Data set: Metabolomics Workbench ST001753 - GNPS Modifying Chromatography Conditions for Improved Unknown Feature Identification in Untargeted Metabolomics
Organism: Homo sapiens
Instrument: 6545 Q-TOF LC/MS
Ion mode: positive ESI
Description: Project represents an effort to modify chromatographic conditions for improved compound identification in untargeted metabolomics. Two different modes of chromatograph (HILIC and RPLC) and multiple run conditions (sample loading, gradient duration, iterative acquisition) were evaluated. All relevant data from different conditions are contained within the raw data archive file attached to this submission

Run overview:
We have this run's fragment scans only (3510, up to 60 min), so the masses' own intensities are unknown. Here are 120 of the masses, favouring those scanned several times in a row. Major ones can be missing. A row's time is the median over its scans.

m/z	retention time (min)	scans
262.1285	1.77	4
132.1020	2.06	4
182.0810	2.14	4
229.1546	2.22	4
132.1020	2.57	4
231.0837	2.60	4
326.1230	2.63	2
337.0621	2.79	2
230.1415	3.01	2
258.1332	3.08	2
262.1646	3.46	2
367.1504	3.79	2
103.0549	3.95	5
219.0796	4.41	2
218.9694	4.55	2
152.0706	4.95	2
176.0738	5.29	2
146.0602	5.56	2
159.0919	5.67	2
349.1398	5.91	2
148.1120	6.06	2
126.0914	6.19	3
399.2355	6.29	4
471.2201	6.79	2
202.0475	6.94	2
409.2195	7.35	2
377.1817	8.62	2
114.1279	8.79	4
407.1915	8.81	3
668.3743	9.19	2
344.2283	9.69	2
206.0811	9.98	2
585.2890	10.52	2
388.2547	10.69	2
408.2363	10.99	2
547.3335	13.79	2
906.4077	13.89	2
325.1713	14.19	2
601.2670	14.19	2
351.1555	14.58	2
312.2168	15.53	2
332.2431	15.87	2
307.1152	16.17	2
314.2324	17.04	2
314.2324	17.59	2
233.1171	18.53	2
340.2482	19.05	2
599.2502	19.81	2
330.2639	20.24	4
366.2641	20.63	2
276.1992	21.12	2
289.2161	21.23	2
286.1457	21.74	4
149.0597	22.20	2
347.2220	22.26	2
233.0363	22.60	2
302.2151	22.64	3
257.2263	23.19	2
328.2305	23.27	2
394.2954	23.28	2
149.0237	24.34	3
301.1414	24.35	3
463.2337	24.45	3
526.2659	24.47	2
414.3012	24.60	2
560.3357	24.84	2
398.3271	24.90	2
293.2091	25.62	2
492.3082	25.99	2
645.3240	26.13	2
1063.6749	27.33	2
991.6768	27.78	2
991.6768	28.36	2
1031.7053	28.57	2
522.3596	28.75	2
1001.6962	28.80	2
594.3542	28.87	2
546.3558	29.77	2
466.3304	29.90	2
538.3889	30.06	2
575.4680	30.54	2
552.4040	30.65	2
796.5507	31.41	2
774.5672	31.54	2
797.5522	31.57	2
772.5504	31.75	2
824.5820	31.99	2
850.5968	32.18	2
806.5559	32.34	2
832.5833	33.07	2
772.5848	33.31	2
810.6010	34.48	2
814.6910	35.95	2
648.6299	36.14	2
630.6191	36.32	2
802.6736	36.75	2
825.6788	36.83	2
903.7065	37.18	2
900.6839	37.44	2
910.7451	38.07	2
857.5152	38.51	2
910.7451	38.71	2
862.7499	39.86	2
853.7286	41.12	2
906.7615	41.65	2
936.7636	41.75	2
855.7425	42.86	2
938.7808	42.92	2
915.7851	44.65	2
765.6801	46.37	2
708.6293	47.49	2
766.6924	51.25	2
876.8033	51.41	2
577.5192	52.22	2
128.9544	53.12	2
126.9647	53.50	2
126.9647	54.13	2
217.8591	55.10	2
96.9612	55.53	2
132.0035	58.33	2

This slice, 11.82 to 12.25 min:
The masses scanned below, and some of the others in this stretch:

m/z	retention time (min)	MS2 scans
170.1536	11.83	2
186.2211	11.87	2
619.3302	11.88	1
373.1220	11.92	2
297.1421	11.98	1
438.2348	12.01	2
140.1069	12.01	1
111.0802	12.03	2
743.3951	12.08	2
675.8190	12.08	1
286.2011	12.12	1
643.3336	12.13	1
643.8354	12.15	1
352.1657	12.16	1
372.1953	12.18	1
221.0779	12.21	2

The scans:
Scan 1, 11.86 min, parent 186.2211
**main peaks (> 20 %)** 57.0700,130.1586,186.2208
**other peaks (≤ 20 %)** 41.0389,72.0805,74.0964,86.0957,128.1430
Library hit: Tributylamine; C12H27N; [M+H]+; CCCCN(CCCC)CCCC. Isomers are not excluded.
Annotated peaks: 57.0700: C4H9+; 72.0805: C4H10N+; 74.0964: C4H12N+; 86.0957: C5H12N+; 128.1430: C8H18N+ (loss of C4H10); 130.1586: C8H20N+ (loss of C4H8); 186.2208: C12H28N+ precursor

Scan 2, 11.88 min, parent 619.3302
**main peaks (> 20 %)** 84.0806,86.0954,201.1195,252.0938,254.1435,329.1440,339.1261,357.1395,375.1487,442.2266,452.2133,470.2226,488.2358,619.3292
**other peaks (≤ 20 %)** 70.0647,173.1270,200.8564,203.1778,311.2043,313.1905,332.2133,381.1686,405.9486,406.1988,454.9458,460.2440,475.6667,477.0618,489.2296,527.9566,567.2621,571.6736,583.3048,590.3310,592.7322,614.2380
By mass alone: 86.0954 C5H12N+, 84.0806 C5H10N+, 70.0647 C4H8N+.

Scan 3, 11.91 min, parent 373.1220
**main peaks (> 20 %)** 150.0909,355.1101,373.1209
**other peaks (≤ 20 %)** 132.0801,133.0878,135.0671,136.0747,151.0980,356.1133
[M+H]+ of C19H20N2O4S, probably Hydroxypioglitazone, CC(O)c1ccc(CCOc2ccc(CC3SC(=O)NC3=O)cc2)nc1.
Annotated peaks: 132.0801: C9H10N+; 150.0909: C9H12NO+; 151.0980: C9H13NO+•; 355.1101: C19H19N2O3S+ (loss of H2O); 373.1209: C19H21N2O4S+ precursor
Structure candidates for C19H20N2O4S [M+H]+, most likely first: Hydroxypioglitazone, CC(O)c1ccc(CCOc2ccc(CC3SC(=O)NC3=O)cc2)nc1 0.84; CCc1ccc(C(O)COc2ccc(CC3SC(=O)NC3=O)cc2)nc1 0.06; none of these 0.10

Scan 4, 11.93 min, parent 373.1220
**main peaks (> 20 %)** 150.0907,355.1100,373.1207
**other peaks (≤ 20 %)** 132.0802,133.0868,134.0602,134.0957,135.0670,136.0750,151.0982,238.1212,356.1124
[M+H]+ of C19H20N2O4S, probably Hydroxypioglitazone, CC(O)c1ccc(CCOc2ccc(CC3SC(=O)NC3=O)cc2)nc1.
Annotated peaks: 132.0802: C9H10N+; 150.0907: C9H12NO+; 151.0982: C9H13NO+•; 355.1100: C19H19N2O3S+ (loss of H2O); 373.1207: C19H21N2O4S+ precursor
Structure candidates for C19H20N2O4S [M+H]+, most likely first: Hydroxypioglitazone, CC(O)c1ccc(CCOc2ccc(CC3SC(=O)NC3=O)cc2)nc1 0.84; CCc1ccc(C(O)COc2ccc(CC3SC(=O)NC3=O)cc2)nc1 0.06; none of these 0.10

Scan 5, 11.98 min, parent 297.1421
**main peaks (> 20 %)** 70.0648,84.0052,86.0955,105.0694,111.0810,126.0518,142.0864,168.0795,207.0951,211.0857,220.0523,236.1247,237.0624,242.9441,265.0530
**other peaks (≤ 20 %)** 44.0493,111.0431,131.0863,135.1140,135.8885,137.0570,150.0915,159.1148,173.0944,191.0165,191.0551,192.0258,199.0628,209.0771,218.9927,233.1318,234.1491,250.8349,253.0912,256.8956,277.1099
By mass alone: 142.0864 C7H12NO2+, 131.0863 C10H11+, 111.0810 C7H11O+, 105.0694 C8H9+, 86.0955 C5H12N+, 70.0648 C4H8N+, 44.0493 C2H6N+.

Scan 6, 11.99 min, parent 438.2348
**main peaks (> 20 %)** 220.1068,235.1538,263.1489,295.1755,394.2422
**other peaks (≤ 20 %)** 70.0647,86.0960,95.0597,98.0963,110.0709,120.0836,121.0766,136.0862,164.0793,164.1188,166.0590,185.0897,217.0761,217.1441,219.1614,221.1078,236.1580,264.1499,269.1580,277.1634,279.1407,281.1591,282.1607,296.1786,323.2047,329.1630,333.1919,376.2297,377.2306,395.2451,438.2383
Mass differences fit CO2 to 394.2422, C8H13NO5 to 235.1538. By mass alone: 136.0862 C7H10N3+, 98.0963 C6H12N+, 70.0647 C4H8N+.

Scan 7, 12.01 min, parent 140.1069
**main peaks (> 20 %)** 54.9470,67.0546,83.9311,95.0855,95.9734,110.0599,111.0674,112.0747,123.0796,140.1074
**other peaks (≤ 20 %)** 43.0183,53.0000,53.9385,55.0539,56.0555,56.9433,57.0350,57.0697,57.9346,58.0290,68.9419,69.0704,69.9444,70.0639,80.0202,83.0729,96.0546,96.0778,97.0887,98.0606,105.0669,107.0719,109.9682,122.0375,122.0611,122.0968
Ion C8H14NO+, likely [M+H]+ of C8H13NO; structure open.
Annotated peaks: 43.0183: C2H3O+ (loss of C6H11N); 55.0539: C4H7+ (loss of C4H7NO); 57.0697: C4H9+ (loss of C4H5NO); 58.0290: C2H4NO+ (loss of C6H10); 67.0546: C5H7+ (loss of C3H7NO); 69.0704: C5H9+ (loss of C3H5NO); 95.0855: C7H11+ (loss of CH3NO); 98.0606: C5H8NO+ (loss of C3H6); 107.0719: C7H9N+•; 110.0599: C6H8NO+ (loss of C2H6); 112.0747: C6H10NO+ (loss of C2H4); 122.0968: C8H12N+ (loss of H2O); 123.0796: C8H11O+ (loss of NH3); 140.1074: C8H14NO+ precursor

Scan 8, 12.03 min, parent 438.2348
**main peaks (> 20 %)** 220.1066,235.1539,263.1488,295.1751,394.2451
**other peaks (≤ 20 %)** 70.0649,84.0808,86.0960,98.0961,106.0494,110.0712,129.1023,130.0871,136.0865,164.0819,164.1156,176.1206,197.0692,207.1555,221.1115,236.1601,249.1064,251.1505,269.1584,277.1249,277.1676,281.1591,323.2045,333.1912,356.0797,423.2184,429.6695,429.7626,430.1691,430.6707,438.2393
Mass differences fit CO2 to 394.2451, C8H13NO5 to 235.1539. By mass alone: 129.1023 C6H13N2O+, 98.0961 C6H12N+, 86.0960 C5H12N+, 84.0808 C5H10N+, 70.0649 C4H8N+.

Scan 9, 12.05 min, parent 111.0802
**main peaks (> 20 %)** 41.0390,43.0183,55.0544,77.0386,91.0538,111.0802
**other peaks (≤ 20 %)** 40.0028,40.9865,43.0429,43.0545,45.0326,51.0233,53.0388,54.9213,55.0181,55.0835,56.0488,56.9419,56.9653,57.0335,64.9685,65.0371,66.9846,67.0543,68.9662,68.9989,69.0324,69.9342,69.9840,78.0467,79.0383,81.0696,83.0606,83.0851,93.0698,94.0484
Ion C7H11O+, likely [M+H]+ of C7H10O; structure open.
Annotated peaks: 41.0390: C3H5+ (loss of C4H6O); 43.0183: C2H3O+ (loss of C5H8); 43.0545: C3H7+ (loss of C4H4O); 51.0233: C4H3+ (loss of C3H8O); 53.0388: C4H5+ (loss of C3H6O); 55.0181: C3H3O+ (loss of C4H8); 55.0544: C4H7+ (loss of C3H4O); 57.0335: C3H5O+ (loss of C4H6); 67.0543: C5H7+ (loss of C2H4O); 77.0386: C6H5+; 81.0696: C6H9+ (loss of CH2O); 83.0851: C6H11+ (loss of CO); 93.0698: C7H9+ (loss of H2O); 111.0802: C7H11O+ precursor

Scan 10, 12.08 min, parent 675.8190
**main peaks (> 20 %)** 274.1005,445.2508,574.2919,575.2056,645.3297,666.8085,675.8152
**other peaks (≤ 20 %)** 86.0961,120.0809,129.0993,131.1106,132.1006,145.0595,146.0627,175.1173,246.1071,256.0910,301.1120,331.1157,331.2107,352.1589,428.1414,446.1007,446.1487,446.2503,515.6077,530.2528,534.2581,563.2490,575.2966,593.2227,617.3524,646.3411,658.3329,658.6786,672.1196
By mass alone: 145.0595 C5H9N2O3+, 120.0809 C8H10N+, 86.0961 C5H12N+.

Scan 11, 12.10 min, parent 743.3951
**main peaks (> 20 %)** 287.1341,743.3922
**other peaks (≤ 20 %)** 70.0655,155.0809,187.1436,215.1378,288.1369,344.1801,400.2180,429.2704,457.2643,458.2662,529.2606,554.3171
Ion C32H55N8O12+, likely [M+H]+ of C32H54N8O12; structure open. Class: Carboxylic acids and derivatives.

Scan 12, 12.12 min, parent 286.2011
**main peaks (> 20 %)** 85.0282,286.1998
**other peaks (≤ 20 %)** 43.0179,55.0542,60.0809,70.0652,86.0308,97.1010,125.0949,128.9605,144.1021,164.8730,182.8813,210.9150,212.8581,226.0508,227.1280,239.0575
Composition C15H28NO4+; not identified further.
Annotated peaks: 55.0542: C4H7+; 60.0809: C3H10N+; 85.0282: C4H5O2+; 97.1010: C7H13+; 125.0949: C8H13O+; 227.1280: C12H19O4+ (loss of C3H9N); 286.1998: C15H28NO4+ precursor

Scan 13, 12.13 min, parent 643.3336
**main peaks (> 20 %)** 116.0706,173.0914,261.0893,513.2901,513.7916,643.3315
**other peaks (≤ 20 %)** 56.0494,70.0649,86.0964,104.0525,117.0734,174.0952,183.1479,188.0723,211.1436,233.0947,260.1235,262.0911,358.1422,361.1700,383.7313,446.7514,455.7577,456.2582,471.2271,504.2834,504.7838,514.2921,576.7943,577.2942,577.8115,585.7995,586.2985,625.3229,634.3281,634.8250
By mass alone: 173.0914 C7H13N2O3+, 116.0706 C5H10NO2+, 70.0649 C4H8N+.

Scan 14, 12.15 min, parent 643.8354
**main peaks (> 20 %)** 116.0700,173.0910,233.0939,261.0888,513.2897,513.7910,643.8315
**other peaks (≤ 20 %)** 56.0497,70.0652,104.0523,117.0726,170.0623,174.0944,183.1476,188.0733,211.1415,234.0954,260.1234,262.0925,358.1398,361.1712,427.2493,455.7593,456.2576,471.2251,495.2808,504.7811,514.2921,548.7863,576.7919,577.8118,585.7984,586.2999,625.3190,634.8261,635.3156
By mass alone: 116.0700 C5H10NO2+, 70.0652 C4H8N+.

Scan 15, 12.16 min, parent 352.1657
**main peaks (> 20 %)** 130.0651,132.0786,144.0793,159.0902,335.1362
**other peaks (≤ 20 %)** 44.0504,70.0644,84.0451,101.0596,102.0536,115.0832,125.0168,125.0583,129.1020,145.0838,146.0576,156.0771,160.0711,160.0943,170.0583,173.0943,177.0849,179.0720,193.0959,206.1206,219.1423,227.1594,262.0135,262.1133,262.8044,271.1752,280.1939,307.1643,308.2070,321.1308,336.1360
Best ion formula, uncertain: C20H22N3O3+. The call may need more than this one scan.

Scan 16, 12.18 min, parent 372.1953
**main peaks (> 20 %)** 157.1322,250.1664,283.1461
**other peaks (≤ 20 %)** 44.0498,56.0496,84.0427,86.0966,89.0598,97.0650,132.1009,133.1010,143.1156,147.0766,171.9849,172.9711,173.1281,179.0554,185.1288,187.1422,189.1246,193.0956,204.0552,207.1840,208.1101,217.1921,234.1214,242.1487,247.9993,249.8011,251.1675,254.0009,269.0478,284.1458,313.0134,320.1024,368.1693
By mass alone: 86.0966 C5H12N+, 44.0498 C2H6N+.

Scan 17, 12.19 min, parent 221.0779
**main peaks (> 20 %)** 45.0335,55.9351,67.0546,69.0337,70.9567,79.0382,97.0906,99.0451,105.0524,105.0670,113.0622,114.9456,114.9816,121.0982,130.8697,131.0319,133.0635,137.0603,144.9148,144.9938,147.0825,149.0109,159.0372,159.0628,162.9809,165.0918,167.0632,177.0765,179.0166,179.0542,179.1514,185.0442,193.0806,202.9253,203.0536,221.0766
By mass alone: 165.0918 C10H13O2+, 137.0603 C8H9O2+, 79.0382 C2H7O3+, 69.0337 C4H5O+, 67.0546 C5H7+, 45.0335 C2H5O+.

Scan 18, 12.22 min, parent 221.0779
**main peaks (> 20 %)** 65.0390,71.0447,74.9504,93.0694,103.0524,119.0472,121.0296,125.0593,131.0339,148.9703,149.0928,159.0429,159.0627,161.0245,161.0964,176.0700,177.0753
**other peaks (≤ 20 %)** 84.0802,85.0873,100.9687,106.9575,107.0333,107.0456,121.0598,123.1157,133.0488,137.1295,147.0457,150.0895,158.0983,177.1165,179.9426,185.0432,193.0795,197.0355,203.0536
By mass alone: 107.0333 C3H7O4+, 93.0694 C7H9+, 84.0802 C5H10N+, 65.0390 C5H5+.

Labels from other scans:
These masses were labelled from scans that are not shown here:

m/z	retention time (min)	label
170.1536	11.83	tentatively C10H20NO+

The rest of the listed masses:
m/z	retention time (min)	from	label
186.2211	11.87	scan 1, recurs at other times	putatively Tributylamine, C12H27N [M+H]+, usually a lab contaminant (perhaps background, or a peak's tail)
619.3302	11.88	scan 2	unknown
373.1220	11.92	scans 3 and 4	likely Hydroxypioglitazone, C19H20N2O4S [M+H]+
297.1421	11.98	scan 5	unknown
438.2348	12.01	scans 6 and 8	unknown
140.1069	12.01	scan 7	probably C8H13NO [M+H]+
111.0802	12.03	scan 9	probably C7H10O [M+H]+
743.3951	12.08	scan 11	probably C32H54N8O12 [M+H]+
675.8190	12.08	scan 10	unknown
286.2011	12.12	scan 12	C15H28NO4+
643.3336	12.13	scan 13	unknown
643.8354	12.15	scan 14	unknown
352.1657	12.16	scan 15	tentatively C20H22N3O3+
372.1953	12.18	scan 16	unknown
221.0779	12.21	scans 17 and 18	unknown